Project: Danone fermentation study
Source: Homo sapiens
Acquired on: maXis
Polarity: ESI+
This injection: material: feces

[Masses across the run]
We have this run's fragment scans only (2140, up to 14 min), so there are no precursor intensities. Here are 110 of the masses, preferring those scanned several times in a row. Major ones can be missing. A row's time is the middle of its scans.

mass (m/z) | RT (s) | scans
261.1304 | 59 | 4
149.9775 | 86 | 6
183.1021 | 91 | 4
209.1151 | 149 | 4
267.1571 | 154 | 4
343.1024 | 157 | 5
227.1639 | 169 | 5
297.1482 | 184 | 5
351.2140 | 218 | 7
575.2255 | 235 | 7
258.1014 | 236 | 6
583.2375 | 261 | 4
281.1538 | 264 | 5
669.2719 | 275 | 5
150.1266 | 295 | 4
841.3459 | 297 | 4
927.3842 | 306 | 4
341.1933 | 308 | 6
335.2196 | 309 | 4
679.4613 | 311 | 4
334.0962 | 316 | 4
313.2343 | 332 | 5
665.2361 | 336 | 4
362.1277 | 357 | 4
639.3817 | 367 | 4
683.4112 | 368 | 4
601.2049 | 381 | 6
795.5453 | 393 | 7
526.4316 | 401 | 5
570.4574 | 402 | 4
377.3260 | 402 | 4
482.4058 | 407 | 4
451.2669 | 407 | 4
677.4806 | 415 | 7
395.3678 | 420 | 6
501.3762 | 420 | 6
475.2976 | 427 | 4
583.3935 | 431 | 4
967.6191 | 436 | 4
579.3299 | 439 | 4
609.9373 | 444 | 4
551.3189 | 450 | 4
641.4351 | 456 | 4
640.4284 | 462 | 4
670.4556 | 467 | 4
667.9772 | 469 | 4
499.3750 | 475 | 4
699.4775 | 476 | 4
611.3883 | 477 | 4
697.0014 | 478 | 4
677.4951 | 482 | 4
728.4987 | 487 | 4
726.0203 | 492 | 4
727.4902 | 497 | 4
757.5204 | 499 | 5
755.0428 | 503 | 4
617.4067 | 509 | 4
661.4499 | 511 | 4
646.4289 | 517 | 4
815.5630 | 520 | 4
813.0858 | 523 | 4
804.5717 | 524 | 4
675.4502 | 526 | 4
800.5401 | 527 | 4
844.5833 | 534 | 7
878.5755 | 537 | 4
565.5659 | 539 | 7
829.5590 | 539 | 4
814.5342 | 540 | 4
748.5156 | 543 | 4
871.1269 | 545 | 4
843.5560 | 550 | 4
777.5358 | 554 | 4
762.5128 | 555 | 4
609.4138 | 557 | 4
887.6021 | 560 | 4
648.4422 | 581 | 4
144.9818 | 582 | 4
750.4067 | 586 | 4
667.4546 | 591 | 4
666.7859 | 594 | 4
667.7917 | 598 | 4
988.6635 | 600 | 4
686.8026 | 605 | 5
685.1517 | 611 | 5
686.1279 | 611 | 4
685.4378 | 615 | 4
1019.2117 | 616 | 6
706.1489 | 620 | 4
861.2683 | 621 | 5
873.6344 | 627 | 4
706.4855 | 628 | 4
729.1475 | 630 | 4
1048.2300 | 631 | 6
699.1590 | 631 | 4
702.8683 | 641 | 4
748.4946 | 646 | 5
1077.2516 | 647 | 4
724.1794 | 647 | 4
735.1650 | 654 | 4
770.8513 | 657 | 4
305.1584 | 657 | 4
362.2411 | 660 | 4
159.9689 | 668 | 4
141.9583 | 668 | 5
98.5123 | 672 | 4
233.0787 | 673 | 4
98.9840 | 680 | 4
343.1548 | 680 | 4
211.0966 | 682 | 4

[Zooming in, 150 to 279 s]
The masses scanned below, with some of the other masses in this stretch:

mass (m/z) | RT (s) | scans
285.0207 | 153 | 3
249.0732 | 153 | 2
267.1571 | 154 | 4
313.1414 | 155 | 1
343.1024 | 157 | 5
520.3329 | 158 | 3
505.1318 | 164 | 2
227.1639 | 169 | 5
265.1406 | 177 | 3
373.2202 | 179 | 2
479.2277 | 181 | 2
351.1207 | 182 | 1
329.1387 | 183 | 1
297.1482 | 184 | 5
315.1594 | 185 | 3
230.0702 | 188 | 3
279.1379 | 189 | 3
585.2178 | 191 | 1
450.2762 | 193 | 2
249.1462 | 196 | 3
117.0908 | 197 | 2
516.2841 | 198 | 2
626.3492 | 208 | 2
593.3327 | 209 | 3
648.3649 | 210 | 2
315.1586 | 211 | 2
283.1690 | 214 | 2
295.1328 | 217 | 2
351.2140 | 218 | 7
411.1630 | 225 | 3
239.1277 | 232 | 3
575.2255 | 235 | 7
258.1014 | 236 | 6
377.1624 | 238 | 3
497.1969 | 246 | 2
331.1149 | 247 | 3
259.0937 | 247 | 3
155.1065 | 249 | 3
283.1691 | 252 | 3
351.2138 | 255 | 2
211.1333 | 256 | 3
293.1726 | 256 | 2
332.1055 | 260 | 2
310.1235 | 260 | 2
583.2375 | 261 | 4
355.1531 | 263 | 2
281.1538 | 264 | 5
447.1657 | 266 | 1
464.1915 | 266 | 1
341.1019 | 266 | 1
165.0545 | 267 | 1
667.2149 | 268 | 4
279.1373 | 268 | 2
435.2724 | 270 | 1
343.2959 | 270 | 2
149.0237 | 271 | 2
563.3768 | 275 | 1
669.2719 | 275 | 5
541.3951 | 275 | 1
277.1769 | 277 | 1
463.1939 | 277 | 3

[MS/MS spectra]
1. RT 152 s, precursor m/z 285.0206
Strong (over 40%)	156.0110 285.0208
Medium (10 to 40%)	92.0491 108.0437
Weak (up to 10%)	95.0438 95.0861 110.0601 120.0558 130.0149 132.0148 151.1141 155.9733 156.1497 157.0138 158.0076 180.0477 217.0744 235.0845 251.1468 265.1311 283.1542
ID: Ion formula C10H10ClN4O2S+; adduct and structure open. Estimated probability 1.00. Likely class: Benzene and substituted derivatives.
Peak formulas, by exact mass: 92.0491 C6H6N+ (loss of C4H4ClN3O2S); 108.0437 C6H6NO+ (loss of C4H4ClN3OS); 156.0110 C6H6NO2S+ (loss of C4H4ClN3); 285.0208 C10H10ClN4O2S+ (precursor)

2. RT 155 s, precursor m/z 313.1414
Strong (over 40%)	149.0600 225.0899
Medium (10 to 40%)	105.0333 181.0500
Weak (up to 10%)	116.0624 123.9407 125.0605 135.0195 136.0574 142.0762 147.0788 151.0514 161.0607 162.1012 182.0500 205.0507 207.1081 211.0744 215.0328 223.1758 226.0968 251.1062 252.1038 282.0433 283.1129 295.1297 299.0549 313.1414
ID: Ion formula C19H21O4+; adduct and structure open. Estimated probability 1.00.
Peak formulas, by exact mass: 105.0333 C7H5O+; 125.0605 C7H9O2+ (loss of C12H12O2); 149.0600 C9H9O2+ (loss of C10H12O2); 181.0500 C9H9O4+ (loss of C10H12); 225.0899 C15H13O2+ (loss of C4H8O2); 251.1062 C17H15O2+ (loss of C2H6O2); 313.1414 C19H21O4+ (precursor)

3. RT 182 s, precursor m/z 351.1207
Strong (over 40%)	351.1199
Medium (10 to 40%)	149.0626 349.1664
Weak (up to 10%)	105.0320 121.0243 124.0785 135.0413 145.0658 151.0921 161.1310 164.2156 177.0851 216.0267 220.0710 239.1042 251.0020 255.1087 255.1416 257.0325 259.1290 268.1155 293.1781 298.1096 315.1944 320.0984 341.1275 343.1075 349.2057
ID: Best ion formula, uncertain: C19H20NaO5+.

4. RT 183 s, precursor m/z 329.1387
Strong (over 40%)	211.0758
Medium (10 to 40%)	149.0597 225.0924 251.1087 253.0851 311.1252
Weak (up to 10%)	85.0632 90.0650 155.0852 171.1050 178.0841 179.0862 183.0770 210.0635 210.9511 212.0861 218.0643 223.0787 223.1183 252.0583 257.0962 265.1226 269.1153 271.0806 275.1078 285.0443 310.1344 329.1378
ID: Ion formula C19H21O5+; adduct and structure open. Estimated probability 0.97.
Peak formulas, by exact mass: 149.0597 C9H9O2+ (loss of C10H12O3); 155.0852 C12H11+ (loss of C7H10O5); 179.0862 C14H11+ (loss of C5H10O5); 211.0758 C14H11O2+ (loss of C5H10O3); 253.0851 C16H13O3+ (loss of C3H8O2); 257.0962 C19H13O+; 269.1153 C17H17O3+ (loss of C2H4O2); 329.1378 C19H21O5+ (precursor)

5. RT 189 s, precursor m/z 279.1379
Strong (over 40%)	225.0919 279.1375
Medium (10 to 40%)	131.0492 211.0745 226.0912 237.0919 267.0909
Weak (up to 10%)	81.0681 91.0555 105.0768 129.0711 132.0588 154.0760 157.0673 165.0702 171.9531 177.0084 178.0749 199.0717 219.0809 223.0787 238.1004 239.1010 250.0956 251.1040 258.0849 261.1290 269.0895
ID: Ion formula C19H19O2+; adduct and structure open. Estimated probability 0.92.
Peak formulas, by exact mass: 131.0492 C9H7O+ (loss of C10H12O); 165.0702 C13H9+ (loss of C6H10O2); 211.0745 C14H11O2+ (loss of C5H8); 219.0809 C16H11O+ (loss of C3H8O); 225.0919 C15H13O2+ (loss of C4H6); 237.0919 C16H13O2+ (loss of C3H6); 279.1375 C19H19O2+ (precursor)

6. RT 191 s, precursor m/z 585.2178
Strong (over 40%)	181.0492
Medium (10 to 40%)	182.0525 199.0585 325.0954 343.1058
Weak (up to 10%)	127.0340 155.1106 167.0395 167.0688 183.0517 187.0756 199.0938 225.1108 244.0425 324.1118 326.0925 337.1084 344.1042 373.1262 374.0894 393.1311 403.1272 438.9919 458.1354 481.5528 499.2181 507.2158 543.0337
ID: Ion C27H28F3N8O4+; neutral C27H27F3N8O4, RDBE 17; structure open.
Peak formulas, by exact mass: 181.0492 C9H9O4+; 324.1118 C21H14N3O+

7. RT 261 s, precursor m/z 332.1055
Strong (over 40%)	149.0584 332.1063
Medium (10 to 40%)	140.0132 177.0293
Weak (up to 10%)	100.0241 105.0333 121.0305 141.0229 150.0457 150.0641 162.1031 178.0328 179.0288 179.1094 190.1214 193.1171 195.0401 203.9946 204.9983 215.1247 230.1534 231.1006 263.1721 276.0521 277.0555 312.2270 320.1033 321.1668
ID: Best ion formula, uncertain: C18H19ClNO3+. This scan alone may not settle the call.

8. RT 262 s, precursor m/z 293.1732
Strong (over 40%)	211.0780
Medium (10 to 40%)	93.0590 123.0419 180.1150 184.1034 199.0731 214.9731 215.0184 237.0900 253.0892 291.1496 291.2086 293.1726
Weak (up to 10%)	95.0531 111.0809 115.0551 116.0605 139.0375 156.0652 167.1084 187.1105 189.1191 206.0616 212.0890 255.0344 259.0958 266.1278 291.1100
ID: Best ion formula, uncertain: C15H26NaO4+. This scan alone may not settle the call. Much of the strong signal is not assigned to this ion.

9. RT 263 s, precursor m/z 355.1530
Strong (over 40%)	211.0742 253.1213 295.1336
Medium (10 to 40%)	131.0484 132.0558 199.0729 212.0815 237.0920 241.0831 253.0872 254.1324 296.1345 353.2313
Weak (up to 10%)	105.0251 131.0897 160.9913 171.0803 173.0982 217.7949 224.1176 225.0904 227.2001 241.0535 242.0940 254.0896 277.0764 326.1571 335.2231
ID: Best ion formula, uncertain: C21H23O5+. Estimated probability 0.81.
Peak formulas, by exact mass: 131.0484 C9H7O+; 132.0558 C9H8O+•; 171.0803 C12H11O+ (loss of C9H12O4); 211.0742 C14H11O2+ (loss of C7H12O3); 225.0904 C15H13O2+ (loss of C6H10O3); 237.0920 C16H13O2+ (loss of C5H10O3); 253.1213 C17H17O2+ (loss of C4H6O3); 295.1336 C19H19O3+ (loss of C2H4O2)

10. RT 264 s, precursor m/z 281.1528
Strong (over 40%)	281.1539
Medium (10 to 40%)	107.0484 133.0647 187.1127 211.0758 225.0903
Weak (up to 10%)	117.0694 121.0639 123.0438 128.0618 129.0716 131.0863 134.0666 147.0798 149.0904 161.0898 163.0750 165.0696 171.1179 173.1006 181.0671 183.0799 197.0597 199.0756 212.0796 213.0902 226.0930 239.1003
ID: Likely formula C19H20O2 ([M+H]+, ion C19H21O2+). Estimated probability 0.80.
Candidates for C19H20O2 [M+H]+, with the chance of each: Oc1ccc2cc1Oc1ccc(cc1)CCCC=CCC2 0.46; something else 0.54
Peak formulas, by exact mass: 107.0484 C7H7O+ (loss of C12H14O); 117.0694 C9H9+ (loss of C10H12O2); 121.0639 C8H9O+ (loss of C11H12O); 123.0438 C7H7O2+ (loss of C12H14); 128.0618 C10H8+•; 131.0863 C10H11+ (loss of C9H10O2); 133.0647 C9H9O+ (loss of C10H12O); 147.0798 C10H11O+ (loss of C9H10O); 163.0750 C10H11O2+ (loss of C9H10); 165.0696 C13H9+ (loss of C6H12O2); 183.0799 C13H11O+ (loss of C6H10O); 197.0597 C13H9O2+ (loss of C6H12); 199.0756 C13H11O2+ (loss of C6H10); 211.0758 C14H11O2+ (loss of C5H10); 213.0902 C14H13O2+ (loss of C5H8); 225.0903 C15H13O2+ (loss of C4H8); 281.1539 C19H21O2+ (precursor)

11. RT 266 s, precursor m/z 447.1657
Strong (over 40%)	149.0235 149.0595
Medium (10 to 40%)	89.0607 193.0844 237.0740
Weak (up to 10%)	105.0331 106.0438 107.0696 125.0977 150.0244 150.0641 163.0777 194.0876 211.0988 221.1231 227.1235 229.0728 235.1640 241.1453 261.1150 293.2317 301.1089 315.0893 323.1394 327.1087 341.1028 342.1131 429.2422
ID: Best ion formula, uncertain: C23H27O9+. This scan alone may not settle the call. Estimated probability 0.81.
Candidates for C23H26O9 [M+H]+, with the chance of each: O=C(OCCOCCOCCOCCOC(=O)c1ccccc1C(=O)O)c1ccccc1 (in silico) 0.09; O=C(OCCOCCOC(=O)c1ccccc1C(=O)OCCOCCO)c1ccccc1 (in silico) 0.05; something else 0.86
Peak formulas, by exact mass: 105.0331 C7H5O+; 149.0235 C8H5O3+; 149.0595 C9H9O2+; 341.1028 C19H17O6+ (loss of C4H10O3)

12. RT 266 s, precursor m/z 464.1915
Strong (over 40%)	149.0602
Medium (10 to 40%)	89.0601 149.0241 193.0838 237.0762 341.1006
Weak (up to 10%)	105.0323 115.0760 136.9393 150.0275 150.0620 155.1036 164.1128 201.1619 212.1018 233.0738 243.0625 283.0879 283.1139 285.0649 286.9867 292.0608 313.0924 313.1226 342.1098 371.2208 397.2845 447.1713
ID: Likely formula C23H26O9 ([M+NH4]+, ion C23H30NO9+). This scan alone may not settle the call. Estimated probability 0.90.
Peak formulas, by exact mass: 89.0601 C4H9O2+; 149.0602 C9H9O2+; 237.0762 C12H13O5+; 313.1226 C22H17O2+

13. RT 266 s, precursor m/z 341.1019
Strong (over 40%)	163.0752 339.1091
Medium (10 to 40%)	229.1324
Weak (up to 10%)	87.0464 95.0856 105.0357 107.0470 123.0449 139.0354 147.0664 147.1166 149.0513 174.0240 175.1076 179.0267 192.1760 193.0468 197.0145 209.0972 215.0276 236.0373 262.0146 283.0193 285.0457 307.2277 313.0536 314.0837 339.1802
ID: Best ion formula, uncertain: C19H17O6+. This scan alone may not settle the call. Estimated probability 0.80.
Peak formulas, by exact mass: 95.0856 C7H11+; 163.0752 C10H11O2+ (loss of C9H6O4)

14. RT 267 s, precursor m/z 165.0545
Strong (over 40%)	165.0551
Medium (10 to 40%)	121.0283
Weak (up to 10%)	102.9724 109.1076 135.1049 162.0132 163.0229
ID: Ion formula C9H9O3+; adduct and structure open. This scan alone may not settle the call. Estimated probability 0.93.
Peak formulas, by exact mass: 121.0283 C7H5O2+ (loss of C2H4O); 165.0551 C9H9O3+ (precursor)

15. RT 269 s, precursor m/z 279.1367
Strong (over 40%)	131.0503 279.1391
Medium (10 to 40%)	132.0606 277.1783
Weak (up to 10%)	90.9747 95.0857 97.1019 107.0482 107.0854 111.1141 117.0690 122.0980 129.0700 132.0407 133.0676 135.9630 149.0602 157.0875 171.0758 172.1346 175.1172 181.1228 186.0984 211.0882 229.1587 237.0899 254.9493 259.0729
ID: Best ion formula, uncertain: C19H19O2+. This scan alone may not settle the call.

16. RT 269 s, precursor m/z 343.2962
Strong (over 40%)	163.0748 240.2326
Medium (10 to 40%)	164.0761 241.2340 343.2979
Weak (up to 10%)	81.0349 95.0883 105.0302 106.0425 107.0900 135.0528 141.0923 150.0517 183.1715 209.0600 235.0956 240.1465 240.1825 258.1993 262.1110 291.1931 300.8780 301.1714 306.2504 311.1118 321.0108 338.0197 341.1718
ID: Best ion formula, uncertain: C19H39N2O3+. This scan alone may not settle the call. Estimated probability 0.87.
Peak formulas, by exact mass: 105.0302 C2H5N2O3+; 163.0748 C10H11O2+; 240.2326 C15H30NO+ (loss of C4H9NO2); 343.2979 C19H39N2O3+ (precursor)

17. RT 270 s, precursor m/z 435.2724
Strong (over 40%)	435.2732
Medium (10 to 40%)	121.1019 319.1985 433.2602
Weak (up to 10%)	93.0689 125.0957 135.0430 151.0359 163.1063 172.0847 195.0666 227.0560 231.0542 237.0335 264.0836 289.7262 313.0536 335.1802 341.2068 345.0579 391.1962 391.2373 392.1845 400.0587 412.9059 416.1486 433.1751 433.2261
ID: Best ion formula, uncertain: C25H39O6+. This scan alone may not settle the call.

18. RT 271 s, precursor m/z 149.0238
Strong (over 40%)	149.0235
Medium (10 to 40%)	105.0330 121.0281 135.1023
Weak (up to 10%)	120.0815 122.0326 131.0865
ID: Losses from the precursor: CO to 121.0281, CO2 to 105.0330.

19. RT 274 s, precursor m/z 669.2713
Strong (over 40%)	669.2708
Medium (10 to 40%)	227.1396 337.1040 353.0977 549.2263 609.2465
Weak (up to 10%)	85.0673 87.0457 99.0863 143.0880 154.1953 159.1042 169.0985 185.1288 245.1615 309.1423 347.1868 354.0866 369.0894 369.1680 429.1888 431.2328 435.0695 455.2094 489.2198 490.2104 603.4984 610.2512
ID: Best ion formula, uncertain: C30H46NaO15+. This scan alone may not settle the call. Estimated probability 0.81.
Peak formulas, by exact mass: 227.1396 C14H20NaO+; 347.1868 C20H27O5+; 369.1680 C20H26NaO5+; 429.1888 C22H30NaO7+; 489.2198 C19H37O14+ (loss of C11H9NaO); 669.2708 C30H46NaO15+ (precursor)

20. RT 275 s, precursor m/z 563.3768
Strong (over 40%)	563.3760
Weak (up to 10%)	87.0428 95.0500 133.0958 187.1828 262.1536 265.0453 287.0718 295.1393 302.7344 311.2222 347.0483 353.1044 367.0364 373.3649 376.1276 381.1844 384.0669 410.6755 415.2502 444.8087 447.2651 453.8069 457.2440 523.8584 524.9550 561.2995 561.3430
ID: Best ion formula, uncertain: C27H56NaO10+. This ion alone may not settle the call.

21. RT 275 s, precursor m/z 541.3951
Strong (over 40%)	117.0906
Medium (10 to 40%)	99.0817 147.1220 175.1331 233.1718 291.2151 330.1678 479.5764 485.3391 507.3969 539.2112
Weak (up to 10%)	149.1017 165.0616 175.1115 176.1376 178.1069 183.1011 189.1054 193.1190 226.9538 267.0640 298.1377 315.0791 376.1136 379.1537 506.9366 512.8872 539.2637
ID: Likely PPG (9), CC(O)COC(C)COC(C)COC(C)COC(C)COC(C)COC(C)COC(C)COC(C)CO (C27H56O10, [M+H]+). Estimated probability 0.83. Likely class: Organooxygen compounds.
Candidates for C27H56O10 [M+H]+, with the chance of each: PPG (9), CC(O)COC(C)COC(C)COC(C)COC(C)COC(C)COC(C)COC(C)COC(C)CO 0.83; something else 0.17
Peak formulas, by exact mass: 117.0906 C6H13O2+; 175.1115 C12H15O+; 175.1331 C9H19O3+; 183.1011 C10H15O3+; 291.2151 C15H31O5+

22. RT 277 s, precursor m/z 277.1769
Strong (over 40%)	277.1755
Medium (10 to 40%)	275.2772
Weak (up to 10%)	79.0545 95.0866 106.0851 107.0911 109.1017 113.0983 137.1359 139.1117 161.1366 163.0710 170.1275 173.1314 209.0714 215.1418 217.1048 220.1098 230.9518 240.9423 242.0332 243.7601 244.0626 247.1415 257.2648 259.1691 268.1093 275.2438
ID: Best ion formula, uncertain: C15H26NaO3+.

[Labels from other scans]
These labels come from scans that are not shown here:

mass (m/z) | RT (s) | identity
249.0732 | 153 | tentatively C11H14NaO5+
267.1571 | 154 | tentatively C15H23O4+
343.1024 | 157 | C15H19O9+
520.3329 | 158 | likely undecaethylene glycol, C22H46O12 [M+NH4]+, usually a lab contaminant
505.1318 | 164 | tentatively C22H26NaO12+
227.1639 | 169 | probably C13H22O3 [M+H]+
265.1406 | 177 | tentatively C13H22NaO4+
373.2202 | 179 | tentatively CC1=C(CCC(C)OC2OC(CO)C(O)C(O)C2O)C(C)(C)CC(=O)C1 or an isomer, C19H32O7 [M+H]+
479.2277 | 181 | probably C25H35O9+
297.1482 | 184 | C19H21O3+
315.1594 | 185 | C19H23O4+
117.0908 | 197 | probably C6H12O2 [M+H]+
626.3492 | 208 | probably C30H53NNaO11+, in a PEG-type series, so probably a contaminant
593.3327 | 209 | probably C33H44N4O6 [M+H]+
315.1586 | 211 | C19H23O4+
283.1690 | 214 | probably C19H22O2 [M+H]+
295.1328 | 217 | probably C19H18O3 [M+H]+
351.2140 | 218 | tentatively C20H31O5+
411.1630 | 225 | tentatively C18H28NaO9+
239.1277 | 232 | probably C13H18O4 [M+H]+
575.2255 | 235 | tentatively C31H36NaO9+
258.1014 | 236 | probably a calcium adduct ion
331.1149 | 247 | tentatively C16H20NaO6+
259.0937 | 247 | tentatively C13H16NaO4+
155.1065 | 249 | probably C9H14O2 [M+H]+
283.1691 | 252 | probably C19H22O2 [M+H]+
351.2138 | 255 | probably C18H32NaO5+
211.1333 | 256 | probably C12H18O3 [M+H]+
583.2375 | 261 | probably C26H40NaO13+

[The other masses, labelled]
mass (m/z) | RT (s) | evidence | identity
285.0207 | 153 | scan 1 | C10H10ClN4O2S+
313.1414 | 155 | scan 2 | C19H21O4+
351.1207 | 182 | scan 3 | tentatively C19H20NaO5+
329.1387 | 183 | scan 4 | C19H21O5+
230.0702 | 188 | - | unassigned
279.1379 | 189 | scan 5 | C19H19O2+
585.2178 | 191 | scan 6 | C27H28F3N8O4+
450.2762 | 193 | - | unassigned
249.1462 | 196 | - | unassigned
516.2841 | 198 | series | likely a PEG-type polymer or detergent, in a series 44.026 Da apart in neutral mass
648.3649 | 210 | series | likely a PEG-type polymer or detergent, in a series 44.026 Da apart in neutral mass
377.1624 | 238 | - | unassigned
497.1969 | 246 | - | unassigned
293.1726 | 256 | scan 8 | tentatively C15H26NaO4+ (the spectrum may be mixed)
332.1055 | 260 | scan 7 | tentatively C18H19ClNO3+
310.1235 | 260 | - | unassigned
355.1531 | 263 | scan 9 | tentatively C21H23O5+
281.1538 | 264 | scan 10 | probably C19H20O2 [M+H]+
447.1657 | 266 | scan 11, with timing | probably [M+H]+ of the molecule that gives 464.1915 (C23H26O9)
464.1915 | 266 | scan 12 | probably C23H26O9 [M+NH4]+
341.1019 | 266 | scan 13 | tentatively C19H17O6+
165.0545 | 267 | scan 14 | probably C9H9O3+
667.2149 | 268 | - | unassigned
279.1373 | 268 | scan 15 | tentatively C19H19O2+
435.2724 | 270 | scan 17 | tentatively C25H39O6+
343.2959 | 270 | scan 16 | tentatively C19H39N2O3+
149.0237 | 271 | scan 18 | unassigned
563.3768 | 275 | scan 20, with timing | probably [M+Na]+ of the molecule that gives 541.3951 (likely PPG (9)), usually a lab contaminant
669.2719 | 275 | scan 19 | tentatively C30H46NaO15+
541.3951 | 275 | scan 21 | likely PPG (9), C27H56O10 [M+H]+, usually a lab contaminant
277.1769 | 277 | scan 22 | tentatively C15H26NaO3+
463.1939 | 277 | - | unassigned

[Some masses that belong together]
- At 266 s, 2 masses probably come from one molecule, C23H26O9: 464.1915 [M+NH4]+ and 447.1657 [M+H]+.
- At 275 s, 2 masses probably come from one molecule, likely PPG (9) (C27H56O10), usually a lab contaminant: 541.3951 [M+H]+ and 563.3768 [M+Na]+.